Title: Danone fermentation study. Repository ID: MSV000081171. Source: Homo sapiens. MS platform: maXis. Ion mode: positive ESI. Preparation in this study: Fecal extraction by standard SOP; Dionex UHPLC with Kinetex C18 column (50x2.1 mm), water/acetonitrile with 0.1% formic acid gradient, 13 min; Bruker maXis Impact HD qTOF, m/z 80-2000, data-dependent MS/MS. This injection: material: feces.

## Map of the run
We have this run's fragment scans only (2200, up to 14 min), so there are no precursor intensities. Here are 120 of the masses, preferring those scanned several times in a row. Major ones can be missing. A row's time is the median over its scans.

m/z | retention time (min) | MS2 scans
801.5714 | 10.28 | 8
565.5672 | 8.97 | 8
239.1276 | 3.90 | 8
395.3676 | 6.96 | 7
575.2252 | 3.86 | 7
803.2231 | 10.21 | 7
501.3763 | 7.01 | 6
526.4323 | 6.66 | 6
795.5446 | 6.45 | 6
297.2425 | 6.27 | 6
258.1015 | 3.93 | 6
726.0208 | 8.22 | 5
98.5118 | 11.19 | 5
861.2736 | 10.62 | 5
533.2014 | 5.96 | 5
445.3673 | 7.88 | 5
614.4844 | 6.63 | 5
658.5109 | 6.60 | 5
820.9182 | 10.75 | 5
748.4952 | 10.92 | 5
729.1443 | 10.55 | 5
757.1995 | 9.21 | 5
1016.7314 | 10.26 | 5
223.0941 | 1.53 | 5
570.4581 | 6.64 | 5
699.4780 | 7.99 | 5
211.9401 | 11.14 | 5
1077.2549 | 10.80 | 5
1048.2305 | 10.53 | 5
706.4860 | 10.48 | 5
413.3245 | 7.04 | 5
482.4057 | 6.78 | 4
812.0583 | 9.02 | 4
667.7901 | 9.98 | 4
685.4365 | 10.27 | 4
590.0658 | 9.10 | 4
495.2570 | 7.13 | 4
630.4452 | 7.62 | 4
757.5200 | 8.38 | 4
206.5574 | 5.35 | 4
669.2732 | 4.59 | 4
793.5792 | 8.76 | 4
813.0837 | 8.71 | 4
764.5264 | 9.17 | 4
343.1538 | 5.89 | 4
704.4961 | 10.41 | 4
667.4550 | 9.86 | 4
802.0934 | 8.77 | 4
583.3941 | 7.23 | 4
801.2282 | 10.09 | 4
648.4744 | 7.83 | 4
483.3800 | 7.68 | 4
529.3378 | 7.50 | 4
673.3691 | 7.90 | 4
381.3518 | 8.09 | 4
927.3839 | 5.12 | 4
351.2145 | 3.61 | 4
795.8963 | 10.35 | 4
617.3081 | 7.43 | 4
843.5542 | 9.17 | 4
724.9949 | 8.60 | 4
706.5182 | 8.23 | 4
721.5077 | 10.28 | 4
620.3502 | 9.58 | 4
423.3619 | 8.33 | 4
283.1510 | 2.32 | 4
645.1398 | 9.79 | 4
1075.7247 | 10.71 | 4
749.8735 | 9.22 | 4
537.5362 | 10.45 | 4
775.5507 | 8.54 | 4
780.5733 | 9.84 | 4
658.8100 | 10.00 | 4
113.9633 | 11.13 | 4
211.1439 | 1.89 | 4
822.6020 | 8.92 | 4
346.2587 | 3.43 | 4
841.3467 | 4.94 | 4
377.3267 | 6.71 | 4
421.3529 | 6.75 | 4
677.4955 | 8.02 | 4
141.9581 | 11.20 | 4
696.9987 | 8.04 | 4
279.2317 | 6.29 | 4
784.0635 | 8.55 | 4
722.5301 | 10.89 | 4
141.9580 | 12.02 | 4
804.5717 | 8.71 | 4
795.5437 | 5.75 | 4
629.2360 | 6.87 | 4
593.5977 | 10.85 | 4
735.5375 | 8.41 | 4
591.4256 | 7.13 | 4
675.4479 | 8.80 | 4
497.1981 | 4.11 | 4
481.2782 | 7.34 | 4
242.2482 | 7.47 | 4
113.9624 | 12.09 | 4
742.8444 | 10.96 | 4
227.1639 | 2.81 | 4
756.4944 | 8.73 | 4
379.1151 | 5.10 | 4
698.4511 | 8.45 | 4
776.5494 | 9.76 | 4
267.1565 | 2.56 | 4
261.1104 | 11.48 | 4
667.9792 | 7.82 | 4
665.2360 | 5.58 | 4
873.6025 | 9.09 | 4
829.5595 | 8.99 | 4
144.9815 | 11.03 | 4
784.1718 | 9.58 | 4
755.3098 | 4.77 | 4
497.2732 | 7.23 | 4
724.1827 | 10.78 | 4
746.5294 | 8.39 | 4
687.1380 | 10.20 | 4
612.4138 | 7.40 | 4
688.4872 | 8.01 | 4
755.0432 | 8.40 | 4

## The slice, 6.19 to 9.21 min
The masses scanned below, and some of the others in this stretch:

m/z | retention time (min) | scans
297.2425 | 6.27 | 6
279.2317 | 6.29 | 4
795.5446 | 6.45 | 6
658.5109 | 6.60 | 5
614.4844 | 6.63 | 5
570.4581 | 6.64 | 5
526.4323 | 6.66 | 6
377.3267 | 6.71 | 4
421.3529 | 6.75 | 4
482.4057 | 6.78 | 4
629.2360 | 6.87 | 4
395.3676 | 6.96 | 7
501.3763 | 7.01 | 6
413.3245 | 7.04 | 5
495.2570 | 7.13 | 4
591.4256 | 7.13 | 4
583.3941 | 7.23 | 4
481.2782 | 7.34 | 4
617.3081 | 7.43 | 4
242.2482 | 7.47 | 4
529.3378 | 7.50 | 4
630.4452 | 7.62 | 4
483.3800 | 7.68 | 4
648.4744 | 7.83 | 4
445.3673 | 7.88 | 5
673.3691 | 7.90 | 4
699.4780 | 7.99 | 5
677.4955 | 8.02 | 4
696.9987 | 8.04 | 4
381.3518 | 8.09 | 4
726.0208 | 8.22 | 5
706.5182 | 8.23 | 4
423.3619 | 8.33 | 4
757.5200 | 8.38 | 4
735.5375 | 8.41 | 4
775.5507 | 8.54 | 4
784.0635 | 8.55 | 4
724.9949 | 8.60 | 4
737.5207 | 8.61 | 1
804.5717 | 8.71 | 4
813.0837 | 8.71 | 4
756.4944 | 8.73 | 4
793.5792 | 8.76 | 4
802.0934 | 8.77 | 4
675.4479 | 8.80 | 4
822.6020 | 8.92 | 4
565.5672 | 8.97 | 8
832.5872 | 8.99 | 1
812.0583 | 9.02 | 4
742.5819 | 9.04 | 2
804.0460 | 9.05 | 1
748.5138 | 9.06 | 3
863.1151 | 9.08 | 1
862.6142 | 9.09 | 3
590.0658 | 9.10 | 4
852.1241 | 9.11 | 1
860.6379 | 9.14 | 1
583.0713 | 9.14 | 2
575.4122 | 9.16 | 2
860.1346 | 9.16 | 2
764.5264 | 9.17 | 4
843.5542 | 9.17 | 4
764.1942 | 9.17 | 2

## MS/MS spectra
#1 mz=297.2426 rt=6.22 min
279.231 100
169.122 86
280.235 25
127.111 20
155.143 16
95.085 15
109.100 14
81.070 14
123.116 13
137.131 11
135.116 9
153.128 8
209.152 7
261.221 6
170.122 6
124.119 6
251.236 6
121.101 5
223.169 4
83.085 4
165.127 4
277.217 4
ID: Composition C18H33O3+; not identified further.
Annotated peaks:
279.231 = C18H31O2+
261.221 = C18H29O+
251.236 = C17H31O+
223.169 = C14H23O2+
169.122 = C10H17O2+
155.143 = C10H19O+
153.128 = C10H17O+
135.116 = C10H15+
127.111 = C8H15O+
123.116 = C9H15+
121.101 = C9H13+
95.085 = C7H11+
81.070 = C6H9+

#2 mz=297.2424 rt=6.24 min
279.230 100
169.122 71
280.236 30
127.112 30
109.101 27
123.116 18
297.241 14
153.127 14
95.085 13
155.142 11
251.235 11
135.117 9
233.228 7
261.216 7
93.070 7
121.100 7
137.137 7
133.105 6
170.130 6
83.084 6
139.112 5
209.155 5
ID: Composition C18H33O3+; not identified further.
Annotated peaks:
297.241 = C18H33O3+ (precursor)
279.230 = C18H31O2+
251.235 = C17H31O+
169.122 = C10H17O2+
155.142 = C10H19O+
153.127 = C10H17O+
139.112 = C9H15O+
135.117 = C10H15+
127.112 = C8H15O+
123.116 = C9H15+
121.100 = C9H13+
109.101 = C8H13+
95.085 = C7H11+
93.070 = C7H9+

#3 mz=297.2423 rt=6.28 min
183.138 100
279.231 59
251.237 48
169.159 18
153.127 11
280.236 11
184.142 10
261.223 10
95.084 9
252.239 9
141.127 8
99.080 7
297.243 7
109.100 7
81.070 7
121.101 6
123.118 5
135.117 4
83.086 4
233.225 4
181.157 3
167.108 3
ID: Composition C18H33O3+; not identified further.
Annotated peaks:
297.243 = C18H33O3+ (precursor)
279.231 = C18H31O2+
251.237 = C17H31O+
183.138 = C11H19O2+
169.159 = C11H21O+
153.127 = C10H17O+
141.127 = C9H17O+
135.117 = C10H15+
121.101 = C9H13+
109.100 = C8H13+
99.080 = C6H11O+
83.086 = C6H11+
81.070 = C6H9+

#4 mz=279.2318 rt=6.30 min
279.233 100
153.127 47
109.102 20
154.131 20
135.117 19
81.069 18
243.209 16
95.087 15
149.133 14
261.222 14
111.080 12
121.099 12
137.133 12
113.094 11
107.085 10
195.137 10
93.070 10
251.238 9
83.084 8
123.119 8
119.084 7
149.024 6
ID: Composition C18H31O2+; not identified further.
Annotated peaks:
279.233 = C18H31O2+ (precursor)
261.222 = C18H29O+
251.238 = C17H31O+
243.209 = C18H27+
195.137 = C12H19O2+
153.127 = C10H17O+
137.133 = C10H17+
135.117 = C10H15+
111.080 = C7H11O+
109.102 = C8H13+
107.085 = C8H11+
93.070 = C7H9+
81.069 = C6H9+

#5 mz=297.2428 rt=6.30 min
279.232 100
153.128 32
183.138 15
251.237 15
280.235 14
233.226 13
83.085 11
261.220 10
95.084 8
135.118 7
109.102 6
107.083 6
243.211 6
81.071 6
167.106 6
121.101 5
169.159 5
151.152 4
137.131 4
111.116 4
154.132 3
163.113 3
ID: C18H33O3+; most likely C18H32O3 as [M+H]+. No structure assigned.
Annotated peaks:
279.232 = C18H31O2+
261.220 = C18H29O+
251.237 = C17H31O+
243.211 = C18H27+
233.226 = C17H29+
183.138 = C11H19O2+
169.159 = C11H21O+
167.106 = C10H15O2+
153.128 = C10H17O+
121.101 = C9H13+
109.102 = C8H13+
83.085 = C6H11+

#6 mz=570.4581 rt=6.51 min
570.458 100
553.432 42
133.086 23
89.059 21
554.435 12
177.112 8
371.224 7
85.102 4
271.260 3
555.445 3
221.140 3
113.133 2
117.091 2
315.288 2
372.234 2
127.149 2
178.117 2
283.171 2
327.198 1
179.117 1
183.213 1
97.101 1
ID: C29H64NO9+; most likely C29H60O9 as [M+NH4]+. No structure assigned.
Candidates for C29H60O9 [M+NH4]+, with the chance of each:
CCCCCCCCCCCCCOCCOCCOCCOCCOCCOCCOCCOCCO, p=0.33
CC(C)CCCCCCCCCCOCCOCCOCCOCCOCCOCCOCCOCCO, p=0.07
other, p=0.60
Annotated peaks:
570.458 = C29H64NO9+ (precursor)
553.432 = C29H61O9+
177.112 = C8H17O4+
133.086 = C6H13O3+
117.091 = C6H13O2+
113.133 = C8H17+
89.059 = C4H9O2+
85.102 = C6H13+

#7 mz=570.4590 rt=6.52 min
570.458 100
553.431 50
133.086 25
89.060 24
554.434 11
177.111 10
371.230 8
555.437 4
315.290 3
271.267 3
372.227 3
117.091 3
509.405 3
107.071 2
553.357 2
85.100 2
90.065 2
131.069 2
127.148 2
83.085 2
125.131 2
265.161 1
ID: C29H64NO9+; most likely C29H60O9 as [M+NH4]+. No structure assigned.
Candidates for C29H60O9 [M+NH4]+, with the chance of each:
CCCCCCCCCCCCCOCCOCCOCCOCCOCCOCCOCCOCCO, p=0.33
CC(C)CCCCCCCCCCOCCOCCOCCOCCOCCOCCOCCOCCO, p=0.07
other, p=0.60
Annotated peaks:
570.458 = C29H64NO9+ (precursor)
553.431 = C29H61O9+
509.405 = C27H57O8+
177.111 = C8H17O4+
133.086 = C6H13O3+
117.091 = C6H13O2+
107.071 = C4H11O3+
89.060 = C4H9O2+

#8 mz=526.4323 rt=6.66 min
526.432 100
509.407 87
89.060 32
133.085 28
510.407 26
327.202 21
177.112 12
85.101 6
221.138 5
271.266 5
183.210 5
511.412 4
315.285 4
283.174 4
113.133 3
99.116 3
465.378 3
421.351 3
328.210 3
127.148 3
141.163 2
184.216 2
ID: C27H60NO8+; most likely C27H56O8 as [M+NH4]+. No structure assigned. Class: Organooxygen compounds.
Candidates for C27H56O8 [M+NH4]+, with the chance of each:
CCCCCCCCCCCCCOCCOCCOCCOCCOCCOCCOCCO, p=0.23
CC(C)CCCCCCCCCCOCCOCCOCCOCCOCCOCCOCCO, p=0.16
other, p=0.61
Annotated peaks:
526.432 = C27H60NO8+ (precursor)
509.407 = C27H57O8+
327.202 = C14H31O8+
283.174 = C12H27O7+
183.210 = C13H27+
85.101 = C6H13+

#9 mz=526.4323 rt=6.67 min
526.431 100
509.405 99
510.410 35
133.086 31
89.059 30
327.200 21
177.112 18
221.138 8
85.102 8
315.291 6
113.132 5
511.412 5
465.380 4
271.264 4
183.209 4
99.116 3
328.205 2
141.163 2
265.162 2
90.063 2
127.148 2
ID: C27H60NO8+; most likely C27H56O8 as [M+NH4]+. No structure assigned.
Candidates for C27H56O8 [M+NH4]+, with the chance of each:
CCCCCCCCCCCCCOCCOCCOCCOCCOCCOCCOCCO, p=0.23
CC(C)CCCCCCCCCCOCCOCCOCCOCCOCCOCCOCCO, p=0.16
other, p=0.61
Annotated peaks:
526.431 = C27H60NO8+ (precursor)
509.405 = C27H57O8+
465.380 = C25H53O7+
327.200 = C14H31O8+
271.264 = C17H35O2+
113.132 = C8H17+
85.102 = C6H13+

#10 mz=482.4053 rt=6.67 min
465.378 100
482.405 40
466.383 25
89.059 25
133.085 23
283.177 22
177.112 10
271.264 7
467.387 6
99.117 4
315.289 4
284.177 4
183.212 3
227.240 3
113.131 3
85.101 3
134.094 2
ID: C25H56NO7+; most likely C25H52O7 as [M+NH4]+. No structure assigned.
Candidates for C25H52O7 [M+NH4]+, with the chance of each:
CCCCCCCCCCCCCOCCOCCOCCOCCOCCOCCO, p=0.33
CC(C)CCCCCCCCCCOCCOCCOCCOCCOCCOCCO, p=0.15
other, p=0.52
Annotated peaks:
482.405 = C25H56NO7+ (precursor)
465.378 = C25H53O7+
99.117 = C7H15+

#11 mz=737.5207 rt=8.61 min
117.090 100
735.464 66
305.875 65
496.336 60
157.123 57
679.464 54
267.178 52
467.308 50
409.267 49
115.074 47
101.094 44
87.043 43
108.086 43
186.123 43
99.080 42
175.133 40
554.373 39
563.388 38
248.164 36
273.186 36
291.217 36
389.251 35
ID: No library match. No formula scored well. Low-mass fragments fit 157.123 C9H17O2+.

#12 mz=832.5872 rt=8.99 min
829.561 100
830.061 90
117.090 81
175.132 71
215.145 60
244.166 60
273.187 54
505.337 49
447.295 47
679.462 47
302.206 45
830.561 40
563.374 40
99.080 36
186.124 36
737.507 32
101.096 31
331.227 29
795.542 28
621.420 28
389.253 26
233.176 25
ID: Best ion formula, uncertain: C48H83NO8P+. The call may need more than this one scan.

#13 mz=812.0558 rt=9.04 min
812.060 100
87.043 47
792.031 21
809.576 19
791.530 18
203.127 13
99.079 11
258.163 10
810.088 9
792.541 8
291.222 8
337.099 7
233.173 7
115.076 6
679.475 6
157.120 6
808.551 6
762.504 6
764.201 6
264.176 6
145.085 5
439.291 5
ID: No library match. No formula scored well. Low-mass fragments fit 115.076 C6H11O2+, 87.043 C4H7O2+.

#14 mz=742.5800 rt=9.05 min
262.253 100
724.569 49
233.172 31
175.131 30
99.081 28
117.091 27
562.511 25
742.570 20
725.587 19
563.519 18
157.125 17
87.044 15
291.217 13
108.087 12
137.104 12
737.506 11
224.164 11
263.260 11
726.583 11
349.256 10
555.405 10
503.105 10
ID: Likely the lipid HexCer 36:2;O3 (C42H79NO9, [M+H]+).
Annotated peaks:
724.569 = C42H78NO8+
563.519 = C40H67O+
562.511 = C40H66O+•
349.256 = C18H37O6+
291.217 = C15H31O5+
262.253 = C18H32N+
224.164 = C13H22NO2+
117.091 = C6H13O2+
99.081 = C6H11O+
87.044 = C4H7O2+

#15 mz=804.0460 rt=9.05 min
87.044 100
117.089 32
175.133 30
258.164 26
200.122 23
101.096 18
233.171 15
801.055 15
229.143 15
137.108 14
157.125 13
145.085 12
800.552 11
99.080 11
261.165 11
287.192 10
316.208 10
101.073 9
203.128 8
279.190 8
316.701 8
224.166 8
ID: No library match. No formula scored well. Low-mass fragments fit 137.108 C8H13N2+, 99.080 C6H11O+, 87.044 C4H7O2+.

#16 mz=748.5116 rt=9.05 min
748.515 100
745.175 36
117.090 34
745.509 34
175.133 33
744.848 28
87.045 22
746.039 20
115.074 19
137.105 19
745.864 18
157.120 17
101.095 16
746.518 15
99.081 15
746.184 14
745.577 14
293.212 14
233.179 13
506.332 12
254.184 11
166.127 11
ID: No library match. No formula scored well. Low-mass fragments fit 99.081 C6H11O+, 87.045 C4H7O2+.

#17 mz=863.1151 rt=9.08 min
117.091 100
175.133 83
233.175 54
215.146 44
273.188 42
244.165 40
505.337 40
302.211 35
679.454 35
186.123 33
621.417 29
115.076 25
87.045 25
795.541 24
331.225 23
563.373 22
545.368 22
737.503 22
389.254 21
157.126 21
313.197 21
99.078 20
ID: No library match. No formula scored well. Low-mass fragments fit 115.076 C6H11O2+, 87.045 C4H7O2+.

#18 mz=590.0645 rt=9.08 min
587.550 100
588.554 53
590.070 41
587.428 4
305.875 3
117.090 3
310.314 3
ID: Likely inorganic or metal-containing ion. This scan alone may not settle the call.

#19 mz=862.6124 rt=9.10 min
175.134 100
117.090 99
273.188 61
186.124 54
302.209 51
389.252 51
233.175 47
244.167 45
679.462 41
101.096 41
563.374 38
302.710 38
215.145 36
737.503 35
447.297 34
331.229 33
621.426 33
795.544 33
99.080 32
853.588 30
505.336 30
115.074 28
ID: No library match. No formula scored well. Low-mass fragments fit 99.080 C6H11O+.

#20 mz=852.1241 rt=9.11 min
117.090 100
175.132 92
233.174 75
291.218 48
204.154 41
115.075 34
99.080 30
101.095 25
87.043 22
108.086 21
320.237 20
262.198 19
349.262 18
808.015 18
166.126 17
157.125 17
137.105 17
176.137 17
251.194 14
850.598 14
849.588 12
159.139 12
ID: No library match. No formula scored well. Low-mass fragments fit 159.139 C9H19O2+, 87.043 C4H7O2+.

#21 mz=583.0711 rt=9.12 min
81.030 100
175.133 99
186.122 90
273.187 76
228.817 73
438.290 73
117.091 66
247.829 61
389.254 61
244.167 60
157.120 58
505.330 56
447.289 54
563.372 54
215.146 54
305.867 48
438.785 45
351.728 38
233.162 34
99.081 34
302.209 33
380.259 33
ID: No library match. No formula scored well. Low-mass fragments fit 117.091 C6H13O2+, 99.081 C6H11O+.

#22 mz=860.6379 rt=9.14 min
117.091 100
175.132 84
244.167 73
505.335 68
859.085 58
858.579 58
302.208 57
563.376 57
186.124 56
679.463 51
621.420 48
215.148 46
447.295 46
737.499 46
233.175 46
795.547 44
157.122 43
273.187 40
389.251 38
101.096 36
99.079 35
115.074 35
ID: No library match. No formula scored well.

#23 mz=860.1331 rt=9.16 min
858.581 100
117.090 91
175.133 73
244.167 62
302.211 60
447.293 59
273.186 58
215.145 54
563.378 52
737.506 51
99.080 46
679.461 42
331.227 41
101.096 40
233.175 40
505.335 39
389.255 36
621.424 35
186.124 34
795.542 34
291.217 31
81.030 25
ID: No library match. No formula scored well.

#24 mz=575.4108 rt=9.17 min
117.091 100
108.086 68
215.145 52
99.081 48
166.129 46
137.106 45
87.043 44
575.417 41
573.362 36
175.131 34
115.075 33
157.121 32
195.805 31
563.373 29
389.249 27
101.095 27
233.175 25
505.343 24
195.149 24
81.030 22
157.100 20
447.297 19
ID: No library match. No formula scored well. Low-mass fragments fit 157.100 C12H13+, 99.081 C6H11O+.

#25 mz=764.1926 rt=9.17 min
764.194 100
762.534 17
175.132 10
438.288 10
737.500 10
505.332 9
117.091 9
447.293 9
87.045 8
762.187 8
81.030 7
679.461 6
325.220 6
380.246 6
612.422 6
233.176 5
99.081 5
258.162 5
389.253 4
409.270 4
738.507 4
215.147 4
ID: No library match. No formula scored well. Low-mass fragments fit 117.091 C6H13O2+, 99.081 C6H11O+.

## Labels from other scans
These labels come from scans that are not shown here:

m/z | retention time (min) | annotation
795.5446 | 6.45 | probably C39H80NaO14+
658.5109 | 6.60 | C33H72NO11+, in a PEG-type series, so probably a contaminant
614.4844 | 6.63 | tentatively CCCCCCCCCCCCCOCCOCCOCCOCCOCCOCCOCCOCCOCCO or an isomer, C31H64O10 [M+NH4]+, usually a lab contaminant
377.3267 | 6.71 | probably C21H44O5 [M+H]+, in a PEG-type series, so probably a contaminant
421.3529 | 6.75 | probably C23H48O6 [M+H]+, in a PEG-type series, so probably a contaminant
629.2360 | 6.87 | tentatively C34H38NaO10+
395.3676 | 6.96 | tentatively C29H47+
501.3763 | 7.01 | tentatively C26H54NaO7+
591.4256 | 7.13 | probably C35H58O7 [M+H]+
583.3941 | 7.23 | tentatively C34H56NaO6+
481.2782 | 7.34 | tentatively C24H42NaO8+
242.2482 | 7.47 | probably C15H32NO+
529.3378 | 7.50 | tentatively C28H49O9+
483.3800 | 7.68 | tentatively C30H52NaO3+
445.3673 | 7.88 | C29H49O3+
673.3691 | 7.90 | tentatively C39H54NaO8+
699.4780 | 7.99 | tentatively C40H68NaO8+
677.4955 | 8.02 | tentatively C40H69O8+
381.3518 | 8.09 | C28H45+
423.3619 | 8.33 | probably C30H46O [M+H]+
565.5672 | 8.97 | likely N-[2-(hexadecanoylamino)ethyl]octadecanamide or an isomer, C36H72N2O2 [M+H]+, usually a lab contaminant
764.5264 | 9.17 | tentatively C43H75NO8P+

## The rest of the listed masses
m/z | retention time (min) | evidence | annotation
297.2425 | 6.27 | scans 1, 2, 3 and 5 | probably C18H32O3 [M+H]+
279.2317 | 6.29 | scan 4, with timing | probably [M+H-H2O]+ of the molecule that gives 297.2425 (C18H32O3)
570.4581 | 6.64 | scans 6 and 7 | probably C29H60O9 [M+NH4]+, in a PEG-type series, so probably a contaminant
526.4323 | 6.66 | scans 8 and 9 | probably C27H56O8 [M+NH4]+, in a PEG-type series, so probably a contaminant
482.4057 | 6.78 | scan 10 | probably C25H52O7 [M+NH4]+, in a PEG-type series, so probably a contaminant
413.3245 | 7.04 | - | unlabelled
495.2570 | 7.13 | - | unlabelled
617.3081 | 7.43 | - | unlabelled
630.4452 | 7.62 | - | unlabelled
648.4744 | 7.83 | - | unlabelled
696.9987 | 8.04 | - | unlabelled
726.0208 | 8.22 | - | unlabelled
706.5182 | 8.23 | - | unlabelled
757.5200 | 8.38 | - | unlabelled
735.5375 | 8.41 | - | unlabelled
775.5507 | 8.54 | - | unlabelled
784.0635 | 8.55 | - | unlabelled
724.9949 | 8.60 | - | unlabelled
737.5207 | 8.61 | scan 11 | unlabelled
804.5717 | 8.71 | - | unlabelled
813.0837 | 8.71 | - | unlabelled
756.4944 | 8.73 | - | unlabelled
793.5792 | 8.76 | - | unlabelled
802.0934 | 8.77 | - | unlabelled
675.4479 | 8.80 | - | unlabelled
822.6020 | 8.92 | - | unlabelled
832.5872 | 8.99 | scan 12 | tentatively C48H83NO8P+
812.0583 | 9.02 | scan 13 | unlabelled
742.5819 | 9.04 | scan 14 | likely HexCer 36:2;O3, C42H79NO9 [M+H]+
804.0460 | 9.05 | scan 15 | unlabelled
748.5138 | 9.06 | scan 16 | unlabelled
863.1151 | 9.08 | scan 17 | unlabelled
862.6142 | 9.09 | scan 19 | unlabelled
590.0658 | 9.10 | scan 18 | probably an inorganic or metal-containing ion
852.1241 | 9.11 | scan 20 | unlabelled
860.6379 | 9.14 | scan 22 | unlabelled
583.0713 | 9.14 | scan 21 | unlabelled
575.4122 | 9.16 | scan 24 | unlabelled
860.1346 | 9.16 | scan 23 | unlabelled
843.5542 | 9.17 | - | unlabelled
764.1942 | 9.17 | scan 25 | unlabelled

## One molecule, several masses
- At 6.27 min, 2 masses probably come from one molecule, C18H32O3: 297.2425 [M+H]+ and 279.2317 [M+H-H2O]+.